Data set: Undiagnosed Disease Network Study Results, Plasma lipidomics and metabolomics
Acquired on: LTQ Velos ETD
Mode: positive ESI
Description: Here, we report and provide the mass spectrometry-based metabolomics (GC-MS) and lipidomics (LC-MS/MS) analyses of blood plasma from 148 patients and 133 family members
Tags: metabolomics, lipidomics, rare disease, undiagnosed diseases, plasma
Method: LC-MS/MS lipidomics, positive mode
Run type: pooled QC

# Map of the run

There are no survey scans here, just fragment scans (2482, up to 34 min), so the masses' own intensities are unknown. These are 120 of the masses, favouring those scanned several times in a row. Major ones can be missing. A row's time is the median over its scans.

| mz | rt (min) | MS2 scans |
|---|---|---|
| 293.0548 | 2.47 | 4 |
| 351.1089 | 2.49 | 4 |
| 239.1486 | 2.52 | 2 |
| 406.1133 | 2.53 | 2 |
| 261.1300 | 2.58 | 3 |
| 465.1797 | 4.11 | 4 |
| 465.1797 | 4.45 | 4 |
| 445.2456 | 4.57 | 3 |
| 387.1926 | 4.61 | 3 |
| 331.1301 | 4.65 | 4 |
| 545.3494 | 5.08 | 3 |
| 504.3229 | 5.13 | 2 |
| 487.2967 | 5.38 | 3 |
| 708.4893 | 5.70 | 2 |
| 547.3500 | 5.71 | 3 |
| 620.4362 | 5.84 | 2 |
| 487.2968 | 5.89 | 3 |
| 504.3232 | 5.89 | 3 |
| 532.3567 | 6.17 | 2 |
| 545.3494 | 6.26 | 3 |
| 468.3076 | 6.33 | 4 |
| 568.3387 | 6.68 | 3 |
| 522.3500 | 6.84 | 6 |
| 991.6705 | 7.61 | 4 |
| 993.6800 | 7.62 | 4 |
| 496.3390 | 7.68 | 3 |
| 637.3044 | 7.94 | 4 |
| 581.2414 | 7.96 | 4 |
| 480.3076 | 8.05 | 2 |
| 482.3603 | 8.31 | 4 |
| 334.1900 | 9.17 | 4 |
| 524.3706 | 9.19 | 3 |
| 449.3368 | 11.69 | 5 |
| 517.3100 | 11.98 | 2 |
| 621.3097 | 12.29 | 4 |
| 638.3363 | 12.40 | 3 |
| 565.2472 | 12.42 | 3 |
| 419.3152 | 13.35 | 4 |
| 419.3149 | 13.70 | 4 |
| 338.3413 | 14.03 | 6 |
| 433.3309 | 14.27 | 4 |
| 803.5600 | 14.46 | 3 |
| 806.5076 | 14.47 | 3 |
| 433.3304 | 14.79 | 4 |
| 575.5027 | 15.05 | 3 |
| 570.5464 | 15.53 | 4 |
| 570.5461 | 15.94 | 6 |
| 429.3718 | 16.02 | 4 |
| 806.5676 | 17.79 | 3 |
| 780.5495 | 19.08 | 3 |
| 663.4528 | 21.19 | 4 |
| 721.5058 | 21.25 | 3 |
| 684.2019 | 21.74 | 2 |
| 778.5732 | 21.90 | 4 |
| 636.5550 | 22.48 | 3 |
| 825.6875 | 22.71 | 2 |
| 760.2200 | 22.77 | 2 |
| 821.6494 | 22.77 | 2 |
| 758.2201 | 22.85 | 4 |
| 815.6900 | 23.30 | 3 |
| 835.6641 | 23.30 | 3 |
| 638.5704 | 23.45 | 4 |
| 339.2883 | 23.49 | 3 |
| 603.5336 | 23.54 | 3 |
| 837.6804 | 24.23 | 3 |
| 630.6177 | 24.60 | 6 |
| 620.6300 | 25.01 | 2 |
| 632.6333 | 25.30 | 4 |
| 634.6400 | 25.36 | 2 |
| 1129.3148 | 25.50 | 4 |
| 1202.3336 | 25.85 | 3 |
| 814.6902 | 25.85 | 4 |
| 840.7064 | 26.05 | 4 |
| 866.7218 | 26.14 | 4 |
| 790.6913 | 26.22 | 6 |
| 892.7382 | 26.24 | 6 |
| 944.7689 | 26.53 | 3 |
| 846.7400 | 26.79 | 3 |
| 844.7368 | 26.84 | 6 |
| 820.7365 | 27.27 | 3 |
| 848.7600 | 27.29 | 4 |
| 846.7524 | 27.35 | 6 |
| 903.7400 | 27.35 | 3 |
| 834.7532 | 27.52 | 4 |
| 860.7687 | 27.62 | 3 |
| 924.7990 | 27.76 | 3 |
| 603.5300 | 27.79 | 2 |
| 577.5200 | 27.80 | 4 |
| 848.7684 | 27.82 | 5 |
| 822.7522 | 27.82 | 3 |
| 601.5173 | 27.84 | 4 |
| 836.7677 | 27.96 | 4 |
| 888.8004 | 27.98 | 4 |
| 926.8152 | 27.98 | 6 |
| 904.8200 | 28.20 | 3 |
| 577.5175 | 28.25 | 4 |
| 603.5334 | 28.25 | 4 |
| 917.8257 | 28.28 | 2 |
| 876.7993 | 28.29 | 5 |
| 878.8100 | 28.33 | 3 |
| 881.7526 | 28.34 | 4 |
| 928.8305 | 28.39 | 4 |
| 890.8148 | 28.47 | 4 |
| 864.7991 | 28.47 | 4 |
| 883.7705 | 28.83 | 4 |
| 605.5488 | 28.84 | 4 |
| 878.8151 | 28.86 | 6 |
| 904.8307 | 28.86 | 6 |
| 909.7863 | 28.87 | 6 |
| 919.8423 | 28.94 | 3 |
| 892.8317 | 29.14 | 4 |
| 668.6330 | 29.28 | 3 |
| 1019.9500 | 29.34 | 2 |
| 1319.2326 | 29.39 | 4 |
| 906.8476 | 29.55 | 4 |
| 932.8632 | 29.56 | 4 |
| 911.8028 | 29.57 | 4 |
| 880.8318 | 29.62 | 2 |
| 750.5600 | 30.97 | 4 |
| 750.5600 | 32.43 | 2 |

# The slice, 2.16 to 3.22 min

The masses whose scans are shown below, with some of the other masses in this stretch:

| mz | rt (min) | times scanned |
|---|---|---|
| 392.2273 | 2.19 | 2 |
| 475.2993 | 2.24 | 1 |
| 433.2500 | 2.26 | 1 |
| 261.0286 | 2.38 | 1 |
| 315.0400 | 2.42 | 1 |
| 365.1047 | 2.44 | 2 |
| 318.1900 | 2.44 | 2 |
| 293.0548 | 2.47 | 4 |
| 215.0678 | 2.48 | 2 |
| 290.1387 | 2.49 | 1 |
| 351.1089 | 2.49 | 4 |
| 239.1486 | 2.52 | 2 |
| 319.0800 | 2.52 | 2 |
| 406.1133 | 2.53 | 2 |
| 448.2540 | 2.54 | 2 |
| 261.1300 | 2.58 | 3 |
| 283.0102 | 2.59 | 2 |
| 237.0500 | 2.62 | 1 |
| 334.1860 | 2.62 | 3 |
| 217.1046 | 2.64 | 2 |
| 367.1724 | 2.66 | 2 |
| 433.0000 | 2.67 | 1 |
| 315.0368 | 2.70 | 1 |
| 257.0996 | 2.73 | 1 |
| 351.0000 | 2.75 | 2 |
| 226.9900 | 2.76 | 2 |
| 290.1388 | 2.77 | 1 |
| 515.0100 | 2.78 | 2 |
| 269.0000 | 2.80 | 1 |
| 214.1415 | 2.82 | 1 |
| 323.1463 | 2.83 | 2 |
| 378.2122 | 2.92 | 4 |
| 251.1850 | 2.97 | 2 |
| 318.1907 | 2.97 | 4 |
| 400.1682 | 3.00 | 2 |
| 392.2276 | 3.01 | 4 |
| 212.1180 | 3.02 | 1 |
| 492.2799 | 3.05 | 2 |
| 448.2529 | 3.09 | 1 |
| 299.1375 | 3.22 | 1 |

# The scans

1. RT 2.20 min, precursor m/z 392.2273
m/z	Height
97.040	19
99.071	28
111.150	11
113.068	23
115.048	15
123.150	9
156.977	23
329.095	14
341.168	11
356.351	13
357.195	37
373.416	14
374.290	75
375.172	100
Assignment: Tentative composition C18H34NO8+. A better scan would help confirm this. Much of the strong signal is not assigned to this ion.

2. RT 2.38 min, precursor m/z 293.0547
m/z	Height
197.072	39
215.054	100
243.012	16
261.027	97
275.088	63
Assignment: Likely inorganic or metal-containing ion. A better scan would help confirm this.

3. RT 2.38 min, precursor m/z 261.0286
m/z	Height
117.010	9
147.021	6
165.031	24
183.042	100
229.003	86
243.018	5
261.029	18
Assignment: Likely metal adduct ion.

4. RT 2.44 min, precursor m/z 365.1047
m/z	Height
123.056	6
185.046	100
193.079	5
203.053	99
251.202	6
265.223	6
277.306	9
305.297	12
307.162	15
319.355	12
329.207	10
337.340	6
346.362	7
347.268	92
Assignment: Tentative composition C12H22NaO11+.

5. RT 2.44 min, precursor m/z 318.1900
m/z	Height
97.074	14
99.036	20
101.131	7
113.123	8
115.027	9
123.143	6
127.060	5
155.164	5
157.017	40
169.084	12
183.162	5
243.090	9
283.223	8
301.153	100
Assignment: The ion is C15H28NO6+. A better scan would help confirm this.

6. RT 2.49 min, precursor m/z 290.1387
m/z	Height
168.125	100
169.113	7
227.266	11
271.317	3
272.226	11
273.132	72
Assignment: Tentative composition C16H20NO4+. A better scan would help confirm this. Much of the strong signal is not assigned to this ion.

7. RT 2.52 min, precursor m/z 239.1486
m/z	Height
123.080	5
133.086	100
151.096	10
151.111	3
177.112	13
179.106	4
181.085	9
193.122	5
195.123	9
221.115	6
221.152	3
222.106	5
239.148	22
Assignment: Likely pentaethylene glycol, OCCOCCOCCOCCOCCO (C10H22O6, [M+H]+). Class: Organooxygen compounds.
Structure candidates for C10H22O6 [M+H]+, most likely first: pentaethylene glycol, OCCOCCOCCOCCOCCO, p=88% | none of these, p=12%
Peaks: 239.148 C10H23O6+ (precursor) | 195.123 C8H19O5+ loss of C2H4O | 177.112 C8H17O4+ (piece *CCOCCOCCOCCO) | 151.096 C6H15O4+ (piece *OCCOCCOCCO) | 133.086 C6H13O3+ (piece *CCOCCOCCO) | 123.080 C8H11O+

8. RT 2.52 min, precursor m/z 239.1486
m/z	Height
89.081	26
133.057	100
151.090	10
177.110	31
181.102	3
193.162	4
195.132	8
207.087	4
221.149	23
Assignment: The ion is C10H23O6+. A better scan would help confirm this. Much of the strong signal is not assigned to this ion.

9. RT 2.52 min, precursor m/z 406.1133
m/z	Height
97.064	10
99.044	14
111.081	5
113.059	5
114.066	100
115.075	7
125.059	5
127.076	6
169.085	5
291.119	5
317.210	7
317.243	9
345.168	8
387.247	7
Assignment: Fragments with one fitting formula: 127.076 C7H11O2+, 125.059 C7H9O2+, 114.066 C4H8N3O+, 113.059 C6H9O2+, 99.044 C5H7O2+, 97.064 C6H9O+. Formula: undetermined. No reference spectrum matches.

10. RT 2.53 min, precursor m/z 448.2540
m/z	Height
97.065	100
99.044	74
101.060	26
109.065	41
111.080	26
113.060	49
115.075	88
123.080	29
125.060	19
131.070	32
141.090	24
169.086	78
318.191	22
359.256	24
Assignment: Tentative composition C21H38NO9+.
Peaks: 318.191 C15H28NO6+ loss of C6H10O3 | 169.086 C9H13O3+ | 141.090 C8H13O2+ | 131.070 C6H11O3+ | 125.060 C7H9O2+ | 123.080 C8H11O+ | 115.075 C6H11O2+ | 113.060 C6H9O2+ | 111.080 C7H11O+ | 109.065 C7H9O+ | 101.060 C5H9O2+ | 99.044 C5H7O2+ | 97.065 C6H9O+

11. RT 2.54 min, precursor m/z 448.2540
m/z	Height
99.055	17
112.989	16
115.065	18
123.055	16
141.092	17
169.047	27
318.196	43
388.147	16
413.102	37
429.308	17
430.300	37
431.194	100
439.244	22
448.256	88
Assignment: Fragments with one fitting formula: 123.055 C6H7N2O+, 99.055 C4H7N2O+. Formula: undetermined. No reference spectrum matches.

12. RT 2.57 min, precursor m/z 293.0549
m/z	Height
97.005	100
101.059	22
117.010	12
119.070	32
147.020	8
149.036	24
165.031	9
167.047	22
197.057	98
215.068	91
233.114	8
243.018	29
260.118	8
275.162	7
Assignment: Likely inorganic or metal-containing ion. A better scan would help confirm this.

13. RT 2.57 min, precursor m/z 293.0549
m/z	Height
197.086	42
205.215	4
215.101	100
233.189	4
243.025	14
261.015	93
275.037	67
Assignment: Likely inorganic or metal-containing ion. A better scan would help confirm this.

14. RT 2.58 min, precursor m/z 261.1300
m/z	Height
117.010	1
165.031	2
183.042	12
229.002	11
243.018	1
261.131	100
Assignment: Comes out with scan 7, and together they fit one molecule, C10H22O6, as [M+H]+ there and [M+Na]+ here. That would make the ion C10H22NaO6+.

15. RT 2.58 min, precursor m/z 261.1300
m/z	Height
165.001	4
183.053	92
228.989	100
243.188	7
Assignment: Comes out with scan 7, and together they fit one molecule, C10H22O6, as [M+H]+ there and [M+Na]+ here. That would make the ion C10H22NaO6+.

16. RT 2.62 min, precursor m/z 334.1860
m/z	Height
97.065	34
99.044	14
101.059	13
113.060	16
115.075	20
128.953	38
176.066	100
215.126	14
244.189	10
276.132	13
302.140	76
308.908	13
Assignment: Fragments with one fitting formula: 115.075 C6H11O2+, 113.060 C6H9O2+, 99.044 C5H7O2+, 97.065 C6H9O+. Formula: undetermined. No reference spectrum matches.

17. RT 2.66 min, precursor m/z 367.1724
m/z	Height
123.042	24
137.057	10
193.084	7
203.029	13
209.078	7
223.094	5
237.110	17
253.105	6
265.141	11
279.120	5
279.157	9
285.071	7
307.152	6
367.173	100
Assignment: Likely formula C17H28O7 ([M+Na]+, ion C17H28NaO7+).
Peaks: 367.173 C17H28NaO7+ (precursor) | 307.152 C15H24NaO5+ loss of C2H4O2 | 279.157 C14H24NaO4+ loss of C3H4O3 | 279.120 C13H20NaO5+ loss of C4H8O2 | 265.141 C13H22NaO4+ loss of C4H6O3 | 253.105 C11H18NaO5+ loss of C6H10O2 | 237.110 C11H18NaO4+ loss of C6H10O3 | 223.094 C10H16NaO4+ loss of C7H12O3 | 209.078 C9H14NaO4+ loss of C8H14O3 | 193.084 C9H14NaO3+ loss of C8H14O4 | 137.057 C6H10NaO2+ | 123.042 C5H8NaO2+

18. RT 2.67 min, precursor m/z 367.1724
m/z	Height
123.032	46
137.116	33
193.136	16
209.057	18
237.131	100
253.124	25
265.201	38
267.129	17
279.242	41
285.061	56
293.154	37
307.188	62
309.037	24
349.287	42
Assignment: Tentative composition C17H28NaO7+. A better scan would help confirm this. Much of the strong signal is not assigned to this ion.

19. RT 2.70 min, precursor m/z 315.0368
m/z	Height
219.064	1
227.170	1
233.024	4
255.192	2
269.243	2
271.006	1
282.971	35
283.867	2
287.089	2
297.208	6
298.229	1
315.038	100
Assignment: Likely inorganic or metal-containing ion. A better scan would help confirm this.

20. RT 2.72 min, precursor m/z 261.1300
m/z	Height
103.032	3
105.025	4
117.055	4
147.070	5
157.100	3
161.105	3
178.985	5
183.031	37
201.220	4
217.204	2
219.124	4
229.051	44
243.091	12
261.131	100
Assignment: This mass peaks at the same time as that of scan 7, and the two masses fit one molecule, C10H22O6, as [M+H]+ there and [M+Na]+ here. So this ion is probably C10H22NaO6+.

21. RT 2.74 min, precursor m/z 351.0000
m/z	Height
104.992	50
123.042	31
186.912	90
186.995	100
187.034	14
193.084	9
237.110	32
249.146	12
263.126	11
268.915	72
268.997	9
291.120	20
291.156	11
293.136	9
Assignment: Probably not a sample metabolite as such: salt cluster ion, C8H12O8Na5+. A better scan would help confirm this.

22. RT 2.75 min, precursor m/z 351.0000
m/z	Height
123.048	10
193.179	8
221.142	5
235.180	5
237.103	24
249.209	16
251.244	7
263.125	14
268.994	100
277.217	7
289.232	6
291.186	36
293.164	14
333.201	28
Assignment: Probably not a sample metabolite as such: salt cluster ion, C8H12O8Na5+. A better scan would help confirm this.

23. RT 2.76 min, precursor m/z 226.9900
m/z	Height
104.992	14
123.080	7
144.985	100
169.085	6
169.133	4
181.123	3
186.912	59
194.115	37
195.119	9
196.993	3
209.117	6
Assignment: Likely inorganic or metal-containing ion. A better scan would help confirm this.

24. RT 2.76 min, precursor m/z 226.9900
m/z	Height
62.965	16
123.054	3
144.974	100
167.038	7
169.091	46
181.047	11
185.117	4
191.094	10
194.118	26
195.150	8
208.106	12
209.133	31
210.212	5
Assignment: Likely inorganic or metal-containing ion. A better scan would help confirm this.

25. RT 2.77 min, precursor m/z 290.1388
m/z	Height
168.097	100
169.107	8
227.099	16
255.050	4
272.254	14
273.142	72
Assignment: Tentative composition C16H20NO4+. A better scan would help confirm this. Much of the strong signal is not assigned to this ion.

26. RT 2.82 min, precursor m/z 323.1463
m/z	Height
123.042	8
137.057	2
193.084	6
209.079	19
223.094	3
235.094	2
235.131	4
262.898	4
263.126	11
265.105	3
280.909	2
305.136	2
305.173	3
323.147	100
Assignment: Likely formula C15H24O6 ([M+Na]+, ion C15H24NaO6+).
Peaks: 323.147 C15H24NaO6+ (precursor) | 305.136 C15H22NaO5+ loss of H2O | 265.105 C12H18NaO5+ loss of C3H6O | 263.126 C13H20NaO4+ loss of C2H4O2 | 235.131 C12H20NaO3+ loss of C3H4O3 | 235.094 C11H16NaO4+ loss of C4H8O2 | 223.094 C10H16NaO4+ loss of C5H8O2 | 209.079 C9H14NaO4+ loss of C6H10O2 | 193.084 C9H14NaO3+ loss of C6H10O3 | 137.057 C6H10NaO2+ loss of C9H14O4 | 123.042 C5H8NaO2+

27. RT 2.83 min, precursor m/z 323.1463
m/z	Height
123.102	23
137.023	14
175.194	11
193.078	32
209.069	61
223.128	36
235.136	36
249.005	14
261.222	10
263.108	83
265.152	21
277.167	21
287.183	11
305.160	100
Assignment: Tentative composition C15H24NaO6+. A better scan would help confirm this. Much of the strong signal is not assigned to this ion.

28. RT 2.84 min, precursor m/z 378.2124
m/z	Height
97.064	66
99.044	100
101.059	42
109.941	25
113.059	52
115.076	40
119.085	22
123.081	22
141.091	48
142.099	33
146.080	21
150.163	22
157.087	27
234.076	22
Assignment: Fragments with one fitting formula: 141.091 C8H13O2+, 115.076 C6H11O2+, 113.059 C6H9O2+, 99.044 C5H7O2+. Formula: undetermined. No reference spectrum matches.

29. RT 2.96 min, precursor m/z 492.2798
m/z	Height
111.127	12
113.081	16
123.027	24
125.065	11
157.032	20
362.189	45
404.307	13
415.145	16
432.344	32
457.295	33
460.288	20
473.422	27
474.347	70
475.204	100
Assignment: The ion is C23H42NO10+. A better scan would help confirm this. Much of the strong signal is not assigned to this ion.

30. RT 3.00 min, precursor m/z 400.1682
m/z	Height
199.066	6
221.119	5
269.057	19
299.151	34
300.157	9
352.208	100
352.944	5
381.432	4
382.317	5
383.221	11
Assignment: The ion is C21H26N3O3S+. A better scan would help confirm this.

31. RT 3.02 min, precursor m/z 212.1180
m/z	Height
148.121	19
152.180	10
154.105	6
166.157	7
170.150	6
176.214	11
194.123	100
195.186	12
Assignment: Tentative composition C13H14N3+. A better scan would help confirm this. Much of the strong signal is not assigned to this ion.

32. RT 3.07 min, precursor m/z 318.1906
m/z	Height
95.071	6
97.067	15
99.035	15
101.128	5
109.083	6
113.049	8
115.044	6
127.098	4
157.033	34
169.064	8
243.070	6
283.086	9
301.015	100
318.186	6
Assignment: The ion is C15H28NO6+. A better scan would help confirm this. Much of the strong signal is not assigned to this ion.

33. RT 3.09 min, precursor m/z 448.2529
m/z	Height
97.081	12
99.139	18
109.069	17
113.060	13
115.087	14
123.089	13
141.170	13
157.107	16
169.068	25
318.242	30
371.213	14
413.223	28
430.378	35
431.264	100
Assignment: Fragments with one fitting formula: 115.087 C5H11N2O+, 113.060 C6H9O2+. Formula: undetermined. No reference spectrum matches.

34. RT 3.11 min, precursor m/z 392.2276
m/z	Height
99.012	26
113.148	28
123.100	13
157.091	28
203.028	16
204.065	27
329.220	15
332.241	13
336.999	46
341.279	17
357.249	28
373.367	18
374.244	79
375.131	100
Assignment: Tentative composition C19H30N5O4+. A better scan would help confirm this. Much of the strong signal is not assigned to this ion.

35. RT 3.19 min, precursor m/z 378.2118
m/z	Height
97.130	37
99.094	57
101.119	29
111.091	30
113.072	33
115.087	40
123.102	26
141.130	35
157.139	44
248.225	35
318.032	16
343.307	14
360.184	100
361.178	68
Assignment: Tentative composition C17H32NO8+. A better scan would help confirm this. Much of the strong signal is not assigned to this ion.

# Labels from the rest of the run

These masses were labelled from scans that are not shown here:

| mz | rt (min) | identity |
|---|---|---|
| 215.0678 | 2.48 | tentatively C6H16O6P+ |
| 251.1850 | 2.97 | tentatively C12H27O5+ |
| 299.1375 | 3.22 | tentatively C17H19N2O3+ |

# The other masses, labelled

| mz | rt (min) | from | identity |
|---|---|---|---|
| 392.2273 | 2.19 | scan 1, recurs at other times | tentatively C18H34NO8+ (the spectrum may be mixed) (perhaps background, or a peak's tail) |
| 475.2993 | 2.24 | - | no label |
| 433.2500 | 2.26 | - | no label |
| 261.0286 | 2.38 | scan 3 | probably a metal adduct ion |
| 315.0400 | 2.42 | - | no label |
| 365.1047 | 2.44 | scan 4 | tentatively C12H22NaO11+ |
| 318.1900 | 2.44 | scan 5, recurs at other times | probably C15H28NO6+ (perhaps background, or a peak's tail) |
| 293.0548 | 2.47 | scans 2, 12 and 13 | probably an inorganic or metal-containing ion |
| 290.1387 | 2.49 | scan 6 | tentatively C16H20NO4+ (the spectrum may be mixed) |
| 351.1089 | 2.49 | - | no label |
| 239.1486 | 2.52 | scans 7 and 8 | likely pentaethylene glycol, C10H22O6 [M+H]+, usually a lab contaminant |
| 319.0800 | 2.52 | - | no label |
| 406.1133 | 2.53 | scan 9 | no label |
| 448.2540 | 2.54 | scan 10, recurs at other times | tentatively C21H38NO9+ (perhaps background, or a peak's tail) |
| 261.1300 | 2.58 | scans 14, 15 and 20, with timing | probably [M+Na]+ of the molecule that gives 239.1486 (likely pentaethylene glycol), usually a lab contaminant |
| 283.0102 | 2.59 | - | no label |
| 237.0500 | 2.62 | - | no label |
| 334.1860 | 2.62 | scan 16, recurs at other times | no label (perhaps background, or a peak's tail) |
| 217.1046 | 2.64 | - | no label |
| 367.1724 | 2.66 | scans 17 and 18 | probably C17H28O7 [M+Na]+ |
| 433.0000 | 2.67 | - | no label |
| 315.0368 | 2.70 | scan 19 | probably an inorganic or metal-containing ion |
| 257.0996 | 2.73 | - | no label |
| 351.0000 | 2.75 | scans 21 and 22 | probably a salt cluster ion |
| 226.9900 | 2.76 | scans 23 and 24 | probably an inorganic or metal-containing ion |
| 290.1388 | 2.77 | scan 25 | tentatively C16H20NO4+ (the spectrum may be mixed) |
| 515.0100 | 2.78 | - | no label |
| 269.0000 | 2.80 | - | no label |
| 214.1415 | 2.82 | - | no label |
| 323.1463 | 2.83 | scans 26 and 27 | probably C15H24O6 [M+Na]+ |
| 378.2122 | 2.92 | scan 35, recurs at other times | tentatively C17H32NO8+ (the spectrum may be mixed) (perhaps background, or a peak's tail) |
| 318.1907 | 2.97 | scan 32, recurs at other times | probably C15H28NO6+ (the spectrum may be mixed) (perhaps background, or a peak's tail) |
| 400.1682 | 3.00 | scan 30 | probably C21H26N3O3S+ |
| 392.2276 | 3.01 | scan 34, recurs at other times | tentatively C19H30N5O4+ (the spectrum may be mixed) (perhaps background, or a peak's tail) |
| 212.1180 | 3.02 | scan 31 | tentatively C13H14N3+ (the spectrum may be mixed) |
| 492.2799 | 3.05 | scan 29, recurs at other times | probably C23H42NO10+ (the spectrum may be mixed) (perhaps background, or a peak's tail) |
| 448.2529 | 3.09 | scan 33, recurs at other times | no label (perhaps background, or a peak's tail) |

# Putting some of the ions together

- At 2.52 min, 2 masses probably come from one molecule, likely pentaethylene glycol (C10H22O6), usually a lab contaminant: 239.1486 [M+H]+ and 261.1300 [M+Na]+.